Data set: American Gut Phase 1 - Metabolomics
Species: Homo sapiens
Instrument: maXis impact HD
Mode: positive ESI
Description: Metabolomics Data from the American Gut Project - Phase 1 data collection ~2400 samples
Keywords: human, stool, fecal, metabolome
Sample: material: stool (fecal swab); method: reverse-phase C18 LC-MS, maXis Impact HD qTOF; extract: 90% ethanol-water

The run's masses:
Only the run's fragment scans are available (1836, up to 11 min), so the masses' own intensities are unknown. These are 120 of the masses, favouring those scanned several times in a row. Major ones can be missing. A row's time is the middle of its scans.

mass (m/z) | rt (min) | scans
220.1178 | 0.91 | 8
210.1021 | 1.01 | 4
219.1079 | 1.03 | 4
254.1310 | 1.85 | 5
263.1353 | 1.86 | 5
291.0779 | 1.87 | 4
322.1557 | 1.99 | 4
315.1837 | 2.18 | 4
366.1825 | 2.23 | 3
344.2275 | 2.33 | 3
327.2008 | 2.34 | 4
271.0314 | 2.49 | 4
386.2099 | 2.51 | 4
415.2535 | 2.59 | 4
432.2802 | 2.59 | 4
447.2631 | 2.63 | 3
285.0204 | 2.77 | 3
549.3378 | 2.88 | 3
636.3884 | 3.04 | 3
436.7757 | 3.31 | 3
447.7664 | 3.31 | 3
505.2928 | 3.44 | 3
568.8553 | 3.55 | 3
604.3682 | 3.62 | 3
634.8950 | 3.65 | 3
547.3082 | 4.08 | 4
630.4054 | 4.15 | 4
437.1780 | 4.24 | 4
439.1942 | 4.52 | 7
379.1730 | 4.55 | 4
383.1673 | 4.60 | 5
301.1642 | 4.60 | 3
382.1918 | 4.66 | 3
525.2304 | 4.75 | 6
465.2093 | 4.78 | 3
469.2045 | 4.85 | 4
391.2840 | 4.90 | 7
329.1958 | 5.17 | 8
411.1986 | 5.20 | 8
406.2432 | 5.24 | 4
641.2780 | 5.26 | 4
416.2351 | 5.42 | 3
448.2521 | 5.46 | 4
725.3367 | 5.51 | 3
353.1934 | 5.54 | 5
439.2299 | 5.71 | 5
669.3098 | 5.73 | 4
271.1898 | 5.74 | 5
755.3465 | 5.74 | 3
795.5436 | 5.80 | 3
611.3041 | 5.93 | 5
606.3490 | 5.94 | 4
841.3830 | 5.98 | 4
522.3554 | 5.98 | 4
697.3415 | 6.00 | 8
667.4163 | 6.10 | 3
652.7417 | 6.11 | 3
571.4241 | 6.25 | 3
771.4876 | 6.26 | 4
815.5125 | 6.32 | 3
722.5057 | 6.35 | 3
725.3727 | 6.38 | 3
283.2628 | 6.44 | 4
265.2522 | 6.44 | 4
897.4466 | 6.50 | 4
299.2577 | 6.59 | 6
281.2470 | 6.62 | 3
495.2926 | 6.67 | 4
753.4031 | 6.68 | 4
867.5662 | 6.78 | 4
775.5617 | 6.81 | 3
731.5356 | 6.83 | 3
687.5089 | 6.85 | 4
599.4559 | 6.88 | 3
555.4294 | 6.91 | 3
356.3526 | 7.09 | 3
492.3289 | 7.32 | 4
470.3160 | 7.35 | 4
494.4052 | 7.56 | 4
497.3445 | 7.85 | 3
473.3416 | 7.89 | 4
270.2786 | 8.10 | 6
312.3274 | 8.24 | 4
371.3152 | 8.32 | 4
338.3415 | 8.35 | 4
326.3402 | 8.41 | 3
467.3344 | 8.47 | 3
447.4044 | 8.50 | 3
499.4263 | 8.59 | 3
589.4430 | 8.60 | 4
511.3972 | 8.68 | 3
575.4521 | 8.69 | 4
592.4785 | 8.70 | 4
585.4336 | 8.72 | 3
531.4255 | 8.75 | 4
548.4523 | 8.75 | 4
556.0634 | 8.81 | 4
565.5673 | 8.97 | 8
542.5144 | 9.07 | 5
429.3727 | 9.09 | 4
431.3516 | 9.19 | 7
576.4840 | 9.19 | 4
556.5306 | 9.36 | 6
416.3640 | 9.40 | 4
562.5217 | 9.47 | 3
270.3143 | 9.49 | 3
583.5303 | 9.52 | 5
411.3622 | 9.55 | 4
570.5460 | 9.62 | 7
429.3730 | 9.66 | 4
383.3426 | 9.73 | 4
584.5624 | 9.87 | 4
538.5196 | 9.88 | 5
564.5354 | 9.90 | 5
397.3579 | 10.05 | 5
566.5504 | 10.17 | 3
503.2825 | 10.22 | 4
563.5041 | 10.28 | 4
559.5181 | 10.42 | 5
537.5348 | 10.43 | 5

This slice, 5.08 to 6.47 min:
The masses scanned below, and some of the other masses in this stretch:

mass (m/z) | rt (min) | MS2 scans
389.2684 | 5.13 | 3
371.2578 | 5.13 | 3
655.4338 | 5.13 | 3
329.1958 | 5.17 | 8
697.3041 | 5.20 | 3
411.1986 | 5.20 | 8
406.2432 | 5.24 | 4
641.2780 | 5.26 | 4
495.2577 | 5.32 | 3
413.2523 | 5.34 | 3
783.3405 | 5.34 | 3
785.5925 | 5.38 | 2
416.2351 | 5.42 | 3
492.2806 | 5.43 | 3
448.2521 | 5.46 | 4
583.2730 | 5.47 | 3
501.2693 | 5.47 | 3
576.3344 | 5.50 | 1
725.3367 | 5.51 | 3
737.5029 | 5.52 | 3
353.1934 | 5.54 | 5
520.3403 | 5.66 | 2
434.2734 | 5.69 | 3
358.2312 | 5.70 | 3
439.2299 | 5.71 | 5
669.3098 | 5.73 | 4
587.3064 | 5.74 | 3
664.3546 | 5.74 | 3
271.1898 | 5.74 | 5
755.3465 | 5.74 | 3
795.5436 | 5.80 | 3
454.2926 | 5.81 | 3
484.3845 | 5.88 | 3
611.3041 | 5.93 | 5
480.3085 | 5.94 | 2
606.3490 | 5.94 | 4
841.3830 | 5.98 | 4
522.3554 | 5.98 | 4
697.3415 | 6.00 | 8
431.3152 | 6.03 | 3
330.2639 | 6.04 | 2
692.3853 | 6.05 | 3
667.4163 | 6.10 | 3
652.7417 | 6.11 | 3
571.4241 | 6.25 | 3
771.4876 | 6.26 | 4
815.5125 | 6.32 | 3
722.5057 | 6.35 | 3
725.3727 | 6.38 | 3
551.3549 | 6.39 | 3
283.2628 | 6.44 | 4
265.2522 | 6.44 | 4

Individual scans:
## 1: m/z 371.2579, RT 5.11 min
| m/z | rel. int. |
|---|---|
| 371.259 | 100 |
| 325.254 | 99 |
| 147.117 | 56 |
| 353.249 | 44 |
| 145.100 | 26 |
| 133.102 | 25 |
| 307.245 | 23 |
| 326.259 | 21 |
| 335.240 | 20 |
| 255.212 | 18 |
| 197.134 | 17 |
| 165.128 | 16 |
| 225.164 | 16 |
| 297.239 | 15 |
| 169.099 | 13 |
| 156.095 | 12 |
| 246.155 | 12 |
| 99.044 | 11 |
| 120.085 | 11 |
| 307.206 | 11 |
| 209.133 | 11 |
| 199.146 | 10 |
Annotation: Composition C24H35O3+; not identified further.
Peak assignments: 99.044 = C5H7O2+ | 145.100 = C11H13+ | 147.117 = C11H15+ | 165.128 = C11H17O+ | 209.133 = C16H17+ | 225.164 = C17H21+ | 255.212 = C19H27+ | 307.206 = C22H27O+ | 325.254 = C23H33O+ | 353.249 = C24H33O2+ | 371.259 = C24H35O3+ (precursor)

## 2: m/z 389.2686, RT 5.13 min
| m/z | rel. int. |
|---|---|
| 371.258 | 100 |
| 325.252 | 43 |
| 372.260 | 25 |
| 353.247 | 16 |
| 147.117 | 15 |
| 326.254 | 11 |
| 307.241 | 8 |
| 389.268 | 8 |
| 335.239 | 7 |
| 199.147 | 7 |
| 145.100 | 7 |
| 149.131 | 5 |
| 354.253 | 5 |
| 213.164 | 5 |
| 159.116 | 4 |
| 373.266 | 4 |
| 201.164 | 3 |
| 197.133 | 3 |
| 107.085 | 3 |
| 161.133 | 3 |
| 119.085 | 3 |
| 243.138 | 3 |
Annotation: Composition C24H37O4+; not identified further. Likely class: Steroids and steroid derivatives.
Peak assignments: 145.100 = C11H13+ | 147.117 = C11H15+ | 199.147 = C15H19+ | 213.164 = C16H21+ | 307.241 = C23H31+ | 325.252 = C23H33O+ | 335.239 = C24H31O+ | 353.247 = C24H33O2+ | 371.258 = C24H35O3+ | 389.268 = C24H37O4+ (precursor)

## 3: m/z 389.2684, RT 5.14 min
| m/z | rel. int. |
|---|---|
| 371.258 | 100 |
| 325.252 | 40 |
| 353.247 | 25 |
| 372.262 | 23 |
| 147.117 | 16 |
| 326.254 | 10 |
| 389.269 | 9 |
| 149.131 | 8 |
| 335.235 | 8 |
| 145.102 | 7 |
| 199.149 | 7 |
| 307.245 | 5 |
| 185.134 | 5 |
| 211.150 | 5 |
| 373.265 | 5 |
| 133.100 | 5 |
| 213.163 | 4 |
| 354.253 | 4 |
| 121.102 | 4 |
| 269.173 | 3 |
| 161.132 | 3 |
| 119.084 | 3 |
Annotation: Composition C24H37O4+; not identified further. Likely class: Steroids and steroid derivatives.
Peak assignments: 145.102 = C11H13+ | 147.117 = C11H15+ | 185.134 = C14H17+ | 199.149 = C15H19+ | 213.163 = C16H21+ | 325.252 = C23H33O+ | 335.235 = C24H31O+ | 353.247 = C24H33O2+ | 371.258 = C24H35O3+ | 389.269 = C24H37O4+ (precursor)

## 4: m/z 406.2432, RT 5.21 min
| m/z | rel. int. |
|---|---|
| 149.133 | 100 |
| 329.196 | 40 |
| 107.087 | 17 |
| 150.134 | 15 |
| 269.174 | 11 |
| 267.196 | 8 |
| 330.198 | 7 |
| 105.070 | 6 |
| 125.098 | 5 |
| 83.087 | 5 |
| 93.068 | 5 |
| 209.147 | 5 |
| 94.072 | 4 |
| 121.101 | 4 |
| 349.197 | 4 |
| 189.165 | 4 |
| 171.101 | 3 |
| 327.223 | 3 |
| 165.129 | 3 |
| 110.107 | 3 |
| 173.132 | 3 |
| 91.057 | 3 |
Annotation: Ion C19H36NO8+, likely [M+NH4]+ of C19H32O8; structure open. Likely class: Carboxylic acids and derivatives.
Peak assignments: 105.070 = C8H9+ | 121.101 = C9H13+ | 149.133 = C11H17+ | 267.196 = C16H27O3+ | 269.174 = C15H25O4+ | 329.196 = C17H29O6+

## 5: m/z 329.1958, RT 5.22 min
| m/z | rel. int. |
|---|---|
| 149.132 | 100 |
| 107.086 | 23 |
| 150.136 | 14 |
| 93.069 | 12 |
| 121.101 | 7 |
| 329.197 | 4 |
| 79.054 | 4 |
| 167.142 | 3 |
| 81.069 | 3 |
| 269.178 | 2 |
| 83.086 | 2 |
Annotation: Ion C17H29O6+, likely [M+H]+ of C17H28O6; structure open. Likely class: Carboxylic acids and derivatives.
Peak assignments: 93.069 = C7H9+ | 107.086 = C8H11+ | 121.101 = C9H13+ | 149.132 = C11H17+ | 329.197 = C17H29O6+ (precursor)

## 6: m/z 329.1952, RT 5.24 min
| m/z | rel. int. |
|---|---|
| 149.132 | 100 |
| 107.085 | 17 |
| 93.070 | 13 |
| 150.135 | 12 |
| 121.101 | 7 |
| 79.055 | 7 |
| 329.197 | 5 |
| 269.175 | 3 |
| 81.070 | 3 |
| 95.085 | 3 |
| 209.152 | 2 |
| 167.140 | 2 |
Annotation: Ion C17H29O6+, likely [M+H]+ of C17H28O6; structure open. Likely class: Carboxylic acids and derivatives.
Peak assignments: 79.055 = C6H7+ | 93.070 = C7H9+ | 107.085 = C8H11+ | 121.101 = C9H13+ | 149.132 = C11H17+ | 329.197 = C17H29O6+ (precursor)

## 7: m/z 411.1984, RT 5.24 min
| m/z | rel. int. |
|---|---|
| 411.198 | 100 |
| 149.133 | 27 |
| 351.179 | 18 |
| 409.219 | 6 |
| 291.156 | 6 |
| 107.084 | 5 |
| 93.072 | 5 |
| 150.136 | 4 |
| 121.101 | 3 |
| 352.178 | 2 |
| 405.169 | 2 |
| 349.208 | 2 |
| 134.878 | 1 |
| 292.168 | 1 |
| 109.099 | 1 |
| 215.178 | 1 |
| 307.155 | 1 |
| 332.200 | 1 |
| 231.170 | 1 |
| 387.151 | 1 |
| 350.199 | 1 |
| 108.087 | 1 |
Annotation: Comes out with scan 4, and the two masses fit one molecule, C19H32O8, as [M+NH4]+ there and [M+Na]+ here. The ion is then C19H32NaO8+.
Peak assignments: 121.101 = C9H13+ | 149.133 = C11H17+ | 215.178 = C16H23+ | 291.156 = C15H24NaO4+ | 351.179 = C17H28NaO6+ | 411.198 = C19H32NaO8+ (precursor)

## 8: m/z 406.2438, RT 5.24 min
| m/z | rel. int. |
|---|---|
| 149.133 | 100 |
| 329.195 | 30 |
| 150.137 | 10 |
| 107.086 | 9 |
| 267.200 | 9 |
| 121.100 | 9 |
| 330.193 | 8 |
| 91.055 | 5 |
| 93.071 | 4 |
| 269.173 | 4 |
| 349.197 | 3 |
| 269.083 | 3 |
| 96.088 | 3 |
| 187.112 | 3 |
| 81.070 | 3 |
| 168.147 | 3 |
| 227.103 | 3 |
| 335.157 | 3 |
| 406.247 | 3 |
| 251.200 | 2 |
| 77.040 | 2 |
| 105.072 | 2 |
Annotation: Ion C19H36NO8+, likely [M+NH4]+ of C19H32O8; structure open. Likely class: Carboxylic acids and derivatives.
Peak assignments: 91.055 = C7H7+ | 107.086 = C8H11+ | 121.100 = C9H13+ | 149.133 = C11H17+ | 329.195 = C17H29O6+ | 330.193 = C16H28NO6+ | 406.247 = C19H36NO8+ (precursor)

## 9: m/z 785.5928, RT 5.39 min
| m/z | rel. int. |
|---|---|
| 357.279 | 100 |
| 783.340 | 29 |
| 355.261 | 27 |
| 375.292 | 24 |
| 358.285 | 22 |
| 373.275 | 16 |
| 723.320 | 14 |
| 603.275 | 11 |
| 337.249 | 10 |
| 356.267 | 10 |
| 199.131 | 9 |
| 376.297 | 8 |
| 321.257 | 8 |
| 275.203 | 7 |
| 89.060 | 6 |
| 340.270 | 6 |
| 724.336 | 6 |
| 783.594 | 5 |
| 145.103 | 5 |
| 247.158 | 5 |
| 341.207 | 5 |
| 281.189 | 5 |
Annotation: Composition C48H81O8+; not identified further. Likely class: Steroids and steroid derivatives.
Peak assignments: 281.189 = C20H25O+ | 321.257 = C24H33+ | 355.261 = C24H35O2+ | 357.279 = C24H37O2+ | 373.275 = C24H37O3+

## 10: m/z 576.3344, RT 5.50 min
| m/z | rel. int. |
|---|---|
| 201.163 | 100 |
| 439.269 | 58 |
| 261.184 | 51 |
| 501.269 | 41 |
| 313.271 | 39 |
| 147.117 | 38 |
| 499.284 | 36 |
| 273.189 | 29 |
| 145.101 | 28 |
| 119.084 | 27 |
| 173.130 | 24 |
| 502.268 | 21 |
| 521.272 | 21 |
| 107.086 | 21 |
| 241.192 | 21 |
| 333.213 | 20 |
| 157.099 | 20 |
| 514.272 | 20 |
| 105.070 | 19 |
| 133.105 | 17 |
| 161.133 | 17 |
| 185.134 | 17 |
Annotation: Ion formula probably C32H50NO6S+.
Chance of each structure for C32H46O6S [M+NH4]+: COC(=O)CCC(C)C1CCC2C3CCC4CC(OS(=O)(=O)c5ccc(C)cc5)CCC4(C)C3CC(=O)C12C: 14% | something else: 86%
Peak assignments: 105.070 = C8H9+ | 107.086 = C8H11+ | 133.105 = C7H17S+ | 145.101 = C11H13+ | 147.117 = C11H15+ | 161.133 = C12H17+ | 201.163 = C15H21+ | 261.184 = C17H25O2+ | 273.189 = C15H29O2S+ | 439.269 = C28H39O2S+ | 501.269 = C29H41O5S+ | 514.272 = C30H42O5S+•

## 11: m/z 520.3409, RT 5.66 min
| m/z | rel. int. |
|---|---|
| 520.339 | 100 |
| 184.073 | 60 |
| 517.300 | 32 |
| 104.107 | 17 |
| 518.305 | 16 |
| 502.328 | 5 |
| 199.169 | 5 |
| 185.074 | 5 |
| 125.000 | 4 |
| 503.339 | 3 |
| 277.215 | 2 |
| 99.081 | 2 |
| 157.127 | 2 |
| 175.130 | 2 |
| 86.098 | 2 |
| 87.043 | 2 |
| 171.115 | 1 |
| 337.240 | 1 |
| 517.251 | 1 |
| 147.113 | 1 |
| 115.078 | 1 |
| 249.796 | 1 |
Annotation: Level 3: LPC 18:2 | C26H50NO7P | [M+H]+. Double-bond position and branching are not determined.
Peak assignments: 104.107 = C5H14NO+ | 125.000 = C2H6O4P+ | 184.073 = C5H15NO4P+ | 199.169 = C12H23O2+ | 502.328 = C26H49NO6P+ | 520.339 = C26H51NO7P+ (precursor)

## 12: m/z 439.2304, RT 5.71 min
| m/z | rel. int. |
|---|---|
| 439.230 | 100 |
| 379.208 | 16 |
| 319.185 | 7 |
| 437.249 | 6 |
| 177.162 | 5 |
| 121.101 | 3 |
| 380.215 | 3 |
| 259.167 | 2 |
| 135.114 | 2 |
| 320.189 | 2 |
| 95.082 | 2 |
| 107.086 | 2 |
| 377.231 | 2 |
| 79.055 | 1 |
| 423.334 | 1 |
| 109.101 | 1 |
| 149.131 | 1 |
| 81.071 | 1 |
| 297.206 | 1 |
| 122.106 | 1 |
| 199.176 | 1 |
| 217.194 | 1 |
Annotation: Ion C21H36NaO8+, likely [M+Na]+ of C21H36O8; structure open. Likely class: Carboxylic acids and derivatives.
Peak assignments: 79.055 = C6H7+ | 107.086 = C8H11+ | 109.101 = C8H13+ | 121.101 = C9H13+ | 259.167 = C15H24NaO2+ | 297.206 = C17H29O4+ | 377.231 = C20H34NaO5+ | 379.208 = C19H32NaO6+ | 439.230 = C21H36NaO8+ (precursor)

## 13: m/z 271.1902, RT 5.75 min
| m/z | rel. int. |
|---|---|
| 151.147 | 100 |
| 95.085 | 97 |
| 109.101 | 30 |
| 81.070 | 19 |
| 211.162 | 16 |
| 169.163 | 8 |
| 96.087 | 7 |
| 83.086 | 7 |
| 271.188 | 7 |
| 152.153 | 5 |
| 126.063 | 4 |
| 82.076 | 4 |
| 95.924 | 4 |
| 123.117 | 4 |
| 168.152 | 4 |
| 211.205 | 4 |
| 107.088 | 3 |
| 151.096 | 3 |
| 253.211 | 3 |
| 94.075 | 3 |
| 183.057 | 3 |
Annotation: Ion C15H27O4+, likely [M+H]+ of C15H26O4; structure open.
Chance of each structure for C15H26O4 [M+H]+: [(Z)-2-acetyloxyundec-5-enyl] acetate, CCCCCC=CCCC(COC(C)=O)OC(C)=O: 8% | CC(=O)OCCC1C(C)(C)CCCC1(C)OC(C)=O: 4% | CCCCCC=CCC(CCOC(C)=O)OC(C)=O (in silico): 3% | something else: 85%
Peak assignments: 81.070 = C6H9+ | 83.086 = C6H11+ | 95.085 = C7H11+ | 109.101 = C8H13+ | 123.117 = C9H15+ | 151.147 = C11H19+ | 271.188 = C15H27O4+ (precursor)

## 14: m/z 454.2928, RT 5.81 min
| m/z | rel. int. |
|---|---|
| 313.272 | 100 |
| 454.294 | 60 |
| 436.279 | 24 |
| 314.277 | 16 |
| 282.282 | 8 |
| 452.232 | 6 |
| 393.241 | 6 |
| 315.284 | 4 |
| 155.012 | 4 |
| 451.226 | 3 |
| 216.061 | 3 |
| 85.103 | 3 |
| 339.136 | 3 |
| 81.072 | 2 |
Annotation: Lipid: LPE 16:0 (C21H44NO7P, [M+H]+).
Peak assignments: 313.272 = C19H37O3+ | 393.241 = C19H38O6P+ | 454.294 = C21H45NO7P+ (precursor)

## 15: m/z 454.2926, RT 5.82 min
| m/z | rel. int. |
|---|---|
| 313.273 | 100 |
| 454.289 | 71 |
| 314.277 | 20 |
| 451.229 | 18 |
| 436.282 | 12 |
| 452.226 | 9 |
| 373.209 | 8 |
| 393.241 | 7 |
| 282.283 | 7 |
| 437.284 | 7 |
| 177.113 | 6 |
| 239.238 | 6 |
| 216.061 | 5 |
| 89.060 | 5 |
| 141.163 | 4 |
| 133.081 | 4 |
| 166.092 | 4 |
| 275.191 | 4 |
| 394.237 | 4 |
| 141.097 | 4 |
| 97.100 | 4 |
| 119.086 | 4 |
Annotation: LPE 16:0, C21H44NO7P, [M+H]+; lysophosphatidylethanolamine by its class-specific fragments.
Peak assignments: 89.060 = C4H9O2+ | 141.163 = C10H21+ | 239.238 = C16H31O+ | 313.273 = C19H37O3+ | 393.241 = C19H38O6P+ | 394.237 = C18H37NO6P+ | 436.282 = C21H43NO6P+ | 454.289 = C21H45NO7P+ (precursor)

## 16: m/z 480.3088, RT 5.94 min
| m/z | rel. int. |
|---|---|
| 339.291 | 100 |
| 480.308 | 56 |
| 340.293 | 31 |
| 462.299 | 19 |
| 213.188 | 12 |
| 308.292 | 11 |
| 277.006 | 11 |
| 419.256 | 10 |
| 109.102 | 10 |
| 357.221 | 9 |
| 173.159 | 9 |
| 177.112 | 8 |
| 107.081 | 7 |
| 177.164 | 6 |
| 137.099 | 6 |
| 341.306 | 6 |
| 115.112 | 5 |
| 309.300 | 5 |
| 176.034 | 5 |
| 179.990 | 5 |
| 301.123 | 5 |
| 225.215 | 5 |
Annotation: Fragments are those of a lysophosphatidylethanolamine. Mass fits LPE 18:1, C23H46NO7P, as [M+H]+. Double-bond position and branching are not determined.
Peak assignments: 115.112 = C7H15O+ | 176.034 = C9H6NO3+ | 177.164 = C13H21+ | 339.291 = C21H39O3+ | 341.306 = C21H41O3+ | 419.256 = C21H40O6P+ | 462.299 = C23H45NO6P+ | 480.308 = C23H47NO7P+ (precursor)

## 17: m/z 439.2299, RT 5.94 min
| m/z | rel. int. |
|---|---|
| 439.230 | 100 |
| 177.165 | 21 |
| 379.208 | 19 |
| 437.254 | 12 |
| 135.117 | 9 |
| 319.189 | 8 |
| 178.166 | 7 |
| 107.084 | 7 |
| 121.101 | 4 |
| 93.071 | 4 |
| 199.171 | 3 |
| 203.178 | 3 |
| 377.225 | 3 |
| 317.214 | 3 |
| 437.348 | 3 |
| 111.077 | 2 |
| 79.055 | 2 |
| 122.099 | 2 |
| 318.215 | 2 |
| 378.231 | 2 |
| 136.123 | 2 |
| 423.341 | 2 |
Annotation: Ion C21H36NaO8+, likely [M+Na]+ of C21H36O8; structure open. Likely class: Carboxylic acids and derivatives.
Peak assignments: 79.055 = C6H7+ | 111.077 = C5H12NaO+ | 121.101 = C9H13+ | 135.117 = C10H15+ | 177.165 = C13H21+ | 379.208 = C19H32NaO6+ | 439.230 = C21H36NaO8+ (precursor)

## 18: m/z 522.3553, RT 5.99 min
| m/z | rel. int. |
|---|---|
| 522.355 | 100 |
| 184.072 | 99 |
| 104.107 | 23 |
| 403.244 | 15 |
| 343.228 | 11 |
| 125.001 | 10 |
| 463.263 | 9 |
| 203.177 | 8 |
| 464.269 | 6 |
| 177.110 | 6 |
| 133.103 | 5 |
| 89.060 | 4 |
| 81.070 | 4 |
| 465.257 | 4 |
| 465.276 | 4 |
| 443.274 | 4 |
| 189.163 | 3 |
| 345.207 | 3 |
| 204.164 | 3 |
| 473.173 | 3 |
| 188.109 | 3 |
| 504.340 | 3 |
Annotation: Level 3: LPC 18:1 | C26H52NO7P | [M+H]+.
Peak assignments: 104.107 = C5H14NO+ | 184.072 = C5H15NO4P+ | 522.355 = C26H53NO7P+ (precursor)

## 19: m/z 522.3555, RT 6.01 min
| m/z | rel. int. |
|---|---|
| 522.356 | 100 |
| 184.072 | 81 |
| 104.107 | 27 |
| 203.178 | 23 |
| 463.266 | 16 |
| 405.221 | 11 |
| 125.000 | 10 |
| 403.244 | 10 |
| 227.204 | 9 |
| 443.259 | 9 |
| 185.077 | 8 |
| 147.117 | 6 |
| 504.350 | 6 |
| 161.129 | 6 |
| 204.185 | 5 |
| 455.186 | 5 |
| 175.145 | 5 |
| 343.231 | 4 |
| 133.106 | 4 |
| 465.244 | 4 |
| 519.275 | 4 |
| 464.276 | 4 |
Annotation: lysophosphatidylcholine; LPC 18:1; C26H52NO7P; [M+H]+. Double-bond position and branching are not determined.
Peak assignments: 104.107 = C5H14NO+ | 125.000 = C2H6O4P+ | 147.117 = C11H15+ | 203.178 = C15H23+ | 464.276 = C22H43NO7P+ | 522.356 = C26H53NO7P+ (precursor)

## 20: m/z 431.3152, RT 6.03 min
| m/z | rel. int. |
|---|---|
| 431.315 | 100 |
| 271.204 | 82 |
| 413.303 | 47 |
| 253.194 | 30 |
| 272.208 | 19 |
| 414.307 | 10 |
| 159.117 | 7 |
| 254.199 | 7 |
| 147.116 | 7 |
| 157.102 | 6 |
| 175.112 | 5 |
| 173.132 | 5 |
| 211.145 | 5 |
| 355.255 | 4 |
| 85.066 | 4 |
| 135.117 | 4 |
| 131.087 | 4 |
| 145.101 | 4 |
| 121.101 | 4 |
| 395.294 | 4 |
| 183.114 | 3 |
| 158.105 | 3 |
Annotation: Ion C27H43O4+, likely [M+H]+ of C27H42O4; structure open. Likely class: Steroids and steroid derivatives.
Peak assignments: 121.101 = C9H13+ | 135.117 = C10H15+ | 145.101 = C11H13+ | 147.116 = C11H15+ | 157.102 = C12H13+ | 159.117 = C12H15+ | 173.132 = C13H17+ | 175.112 = C12H15O+ | 253.194 = C19H25+ | 271.204 = C19H27O+ | 395.294 = C27H39O2+ | 413.303 = C27H41O3+ | 431.315 = C27H43O4+ (precursor)

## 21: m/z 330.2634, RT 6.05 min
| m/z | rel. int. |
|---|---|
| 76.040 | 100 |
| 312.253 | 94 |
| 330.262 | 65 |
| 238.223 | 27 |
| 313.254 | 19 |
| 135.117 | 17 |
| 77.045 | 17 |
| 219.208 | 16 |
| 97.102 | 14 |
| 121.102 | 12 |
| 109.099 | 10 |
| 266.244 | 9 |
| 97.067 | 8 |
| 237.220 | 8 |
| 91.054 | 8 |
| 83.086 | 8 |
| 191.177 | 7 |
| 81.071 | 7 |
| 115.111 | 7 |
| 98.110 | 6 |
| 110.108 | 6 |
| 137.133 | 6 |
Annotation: Level 3: C18H35NO4 | [M+H]+ | 3-hydroxyhexadecanoyl glycine or isomer | CCCCCCCCCCCCCC(O)CC(=O)NCC(=O)O Chain, branch and double-bond positions are not determined. Compound class: Carboxylic acids and derivatives.
Peak assignments: 76.040 = C2H6NO2+ | 81.071 = C6H9+ | 83.086 = C6H11+ | 97.102 = C7H13+ | 121.102 = C9H13+ | 135.117 = C10H15+ | 137.133 = C10H17+ | 237.220 = C16H29O+ | 312.253 = C18H34NO3+ | 330.262 = C18H36NO4+ (precursor)

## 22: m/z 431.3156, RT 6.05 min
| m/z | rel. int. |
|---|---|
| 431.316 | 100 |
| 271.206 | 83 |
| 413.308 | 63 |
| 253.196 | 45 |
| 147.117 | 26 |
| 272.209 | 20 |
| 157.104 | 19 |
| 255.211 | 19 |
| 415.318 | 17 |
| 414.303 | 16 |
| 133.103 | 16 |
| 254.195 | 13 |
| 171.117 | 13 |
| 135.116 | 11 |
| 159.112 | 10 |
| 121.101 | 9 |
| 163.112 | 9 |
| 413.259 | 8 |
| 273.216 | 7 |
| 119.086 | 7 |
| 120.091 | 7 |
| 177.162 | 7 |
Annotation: Ion C27H43O4+, likely [M+H]+ of C27H42O4; structure open. Likely class: Steroids and steroid derivatives.
Peak assignments: 119.086 = C9H11+ | 121.101 = C9H13+ | 147.117 = C11H15+ | 163.112 = C11H15O+ | 171.117 = C13H15+ | 253.196 = C19H25+ | 255.211 = C19H27+ | 271.206 = C19H27O+ | 413.308 = C27H41O3+ | 431.316 = C27H43O4+ (precursor)

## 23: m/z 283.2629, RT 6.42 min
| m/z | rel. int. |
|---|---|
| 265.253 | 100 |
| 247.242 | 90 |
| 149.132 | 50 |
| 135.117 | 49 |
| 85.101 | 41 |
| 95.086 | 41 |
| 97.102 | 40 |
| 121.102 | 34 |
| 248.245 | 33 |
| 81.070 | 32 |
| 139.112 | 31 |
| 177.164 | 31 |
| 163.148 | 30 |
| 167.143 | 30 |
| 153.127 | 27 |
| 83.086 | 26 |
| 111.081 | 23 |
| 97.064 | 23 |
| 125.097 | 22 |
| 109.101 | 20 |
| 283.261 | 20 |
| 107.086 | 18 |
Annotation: Composition C18H35O2+; not identified further.
Peak assignments: 81.070 = C6H9+ | 83.086 = C6H11+ | 85.101 = C6H13+ | 95.086 = C7H11+ | 97.064 = C6H9O+ | 97.102 = C7H13+ | 107.086 = C8H11+ | 109.101 = C8H13+ | 111.081 = C7H11O+ | 121.102 = C9H13+ | 125.097 = C8H13O+ | 135.117 = C10H15+ | 139.112 = C9H15O+ | 149.132 = C11H17+ | 153.127 = C10H17O+ | 167.143 = C11H19O+ | 247.242 = C18H31+ | 265.253 = C18H33O+ | 283.261 = C18H35O2+ (precursor)

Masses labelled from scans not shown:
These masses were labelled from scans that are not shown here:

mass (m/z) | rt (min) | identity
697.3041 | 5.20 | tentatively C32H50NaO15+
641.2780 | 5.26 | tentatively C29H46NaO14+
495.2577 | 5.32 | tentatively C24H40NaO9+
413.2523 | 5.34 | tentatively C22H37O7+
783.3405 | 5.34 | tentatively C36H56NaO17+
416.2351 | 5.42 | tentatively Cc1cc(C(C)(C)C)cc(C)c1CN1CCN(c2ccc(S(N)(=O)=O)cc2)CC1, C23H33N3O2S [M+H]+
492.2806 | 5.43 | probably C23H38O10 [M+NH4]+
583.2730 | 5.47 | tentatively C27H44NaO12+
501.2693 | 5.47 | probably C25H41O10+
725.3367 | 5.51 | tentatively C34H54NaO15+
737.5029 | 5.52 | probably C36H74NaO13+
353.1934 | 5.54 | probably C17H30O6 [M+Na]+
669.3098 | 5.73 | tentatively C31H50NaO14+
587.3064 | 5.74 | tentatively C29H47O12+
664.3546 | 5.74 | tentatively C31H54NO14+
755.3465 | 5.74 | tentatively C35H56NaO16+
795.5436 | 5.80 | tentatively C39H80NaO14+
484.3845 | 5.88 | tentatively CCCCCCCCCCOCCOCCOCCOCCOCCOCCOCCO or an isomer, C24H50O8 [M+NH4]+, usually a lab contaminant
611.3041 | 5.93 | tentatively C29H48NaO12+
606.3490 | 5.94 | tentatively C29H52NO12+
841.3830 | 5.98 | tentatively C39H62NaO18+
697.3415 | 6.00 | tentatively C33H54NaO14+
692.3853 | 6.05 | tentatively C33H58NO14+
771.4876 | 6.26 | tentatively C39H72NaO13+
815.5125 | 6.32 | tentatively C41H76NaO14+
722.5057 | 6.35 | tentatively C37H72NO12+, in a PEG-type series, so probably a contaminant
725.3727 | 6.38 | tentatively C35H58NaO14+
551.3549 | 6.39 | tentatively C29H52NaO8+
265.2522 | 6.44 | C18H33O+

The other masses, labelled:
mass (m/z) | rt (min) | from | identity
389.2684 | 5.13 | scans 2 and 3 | C24H37O4+
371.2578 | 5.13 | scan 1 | C24H35O3+
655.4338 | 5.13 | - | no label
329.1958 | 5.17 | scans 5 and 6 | probably C17H28O6 [M+H]+
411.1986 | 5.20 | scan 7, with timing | probably [M+Na]+ of the molecule that gives 406.2432 (C19H32O8)
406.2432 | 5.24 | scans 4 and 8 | probably C19H32O8 [M+NH4]+
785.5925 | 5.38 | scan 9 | C48H81O8+
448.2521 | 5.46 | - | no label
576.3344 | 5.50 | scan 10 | tentatively C32H50NO6S+
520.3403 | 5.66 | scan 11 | LPC 18:2, C26H50NO7P [M+H]+
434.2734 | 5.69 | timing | probably [M+NH4]+ of the molecule that gives 439.2299 (C21H36O8)
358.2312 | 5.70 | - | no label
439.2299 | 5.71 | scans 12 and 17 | probably C21H36O8 [M+Na]+
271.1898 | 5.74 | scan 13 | probably C15H26O4 [M+H]+
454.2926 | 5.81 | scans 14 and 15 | LPE 16:0, C21H44NO7P [M+H]+
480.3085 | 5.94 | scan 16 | LPE 18:1, C23H46NO7P [M+H]+
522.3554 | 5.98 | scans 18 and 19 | LPC 18:1, C26H52NO7P [M+H]+
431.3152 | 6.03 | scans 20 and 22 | probably C27H42O4 [M+H]+
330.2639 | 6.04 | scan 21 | tentatively 3-hydroxyhexadecanoyl glycine or an isomer, C18H35NO4 [M+H]+
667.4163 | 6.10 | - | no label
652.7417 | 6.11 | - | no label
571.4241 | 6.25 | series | probably an ethoxylated polymer, one of a series 44.026 Da apart in neutral mass
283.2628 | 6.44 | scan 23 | C18H35O2+

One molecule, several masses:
- At 5.24 min, 2 masses probably come from one molecule, C19H32O8: 406.2432 [M+NH4]+ and 411.1986 [M+Na]+.
- At 5.71 min, 2 masses probably come from one molecule, C21H36O8: 439.2299 [M+Na]+ and 434.2734 [M+NH4]+.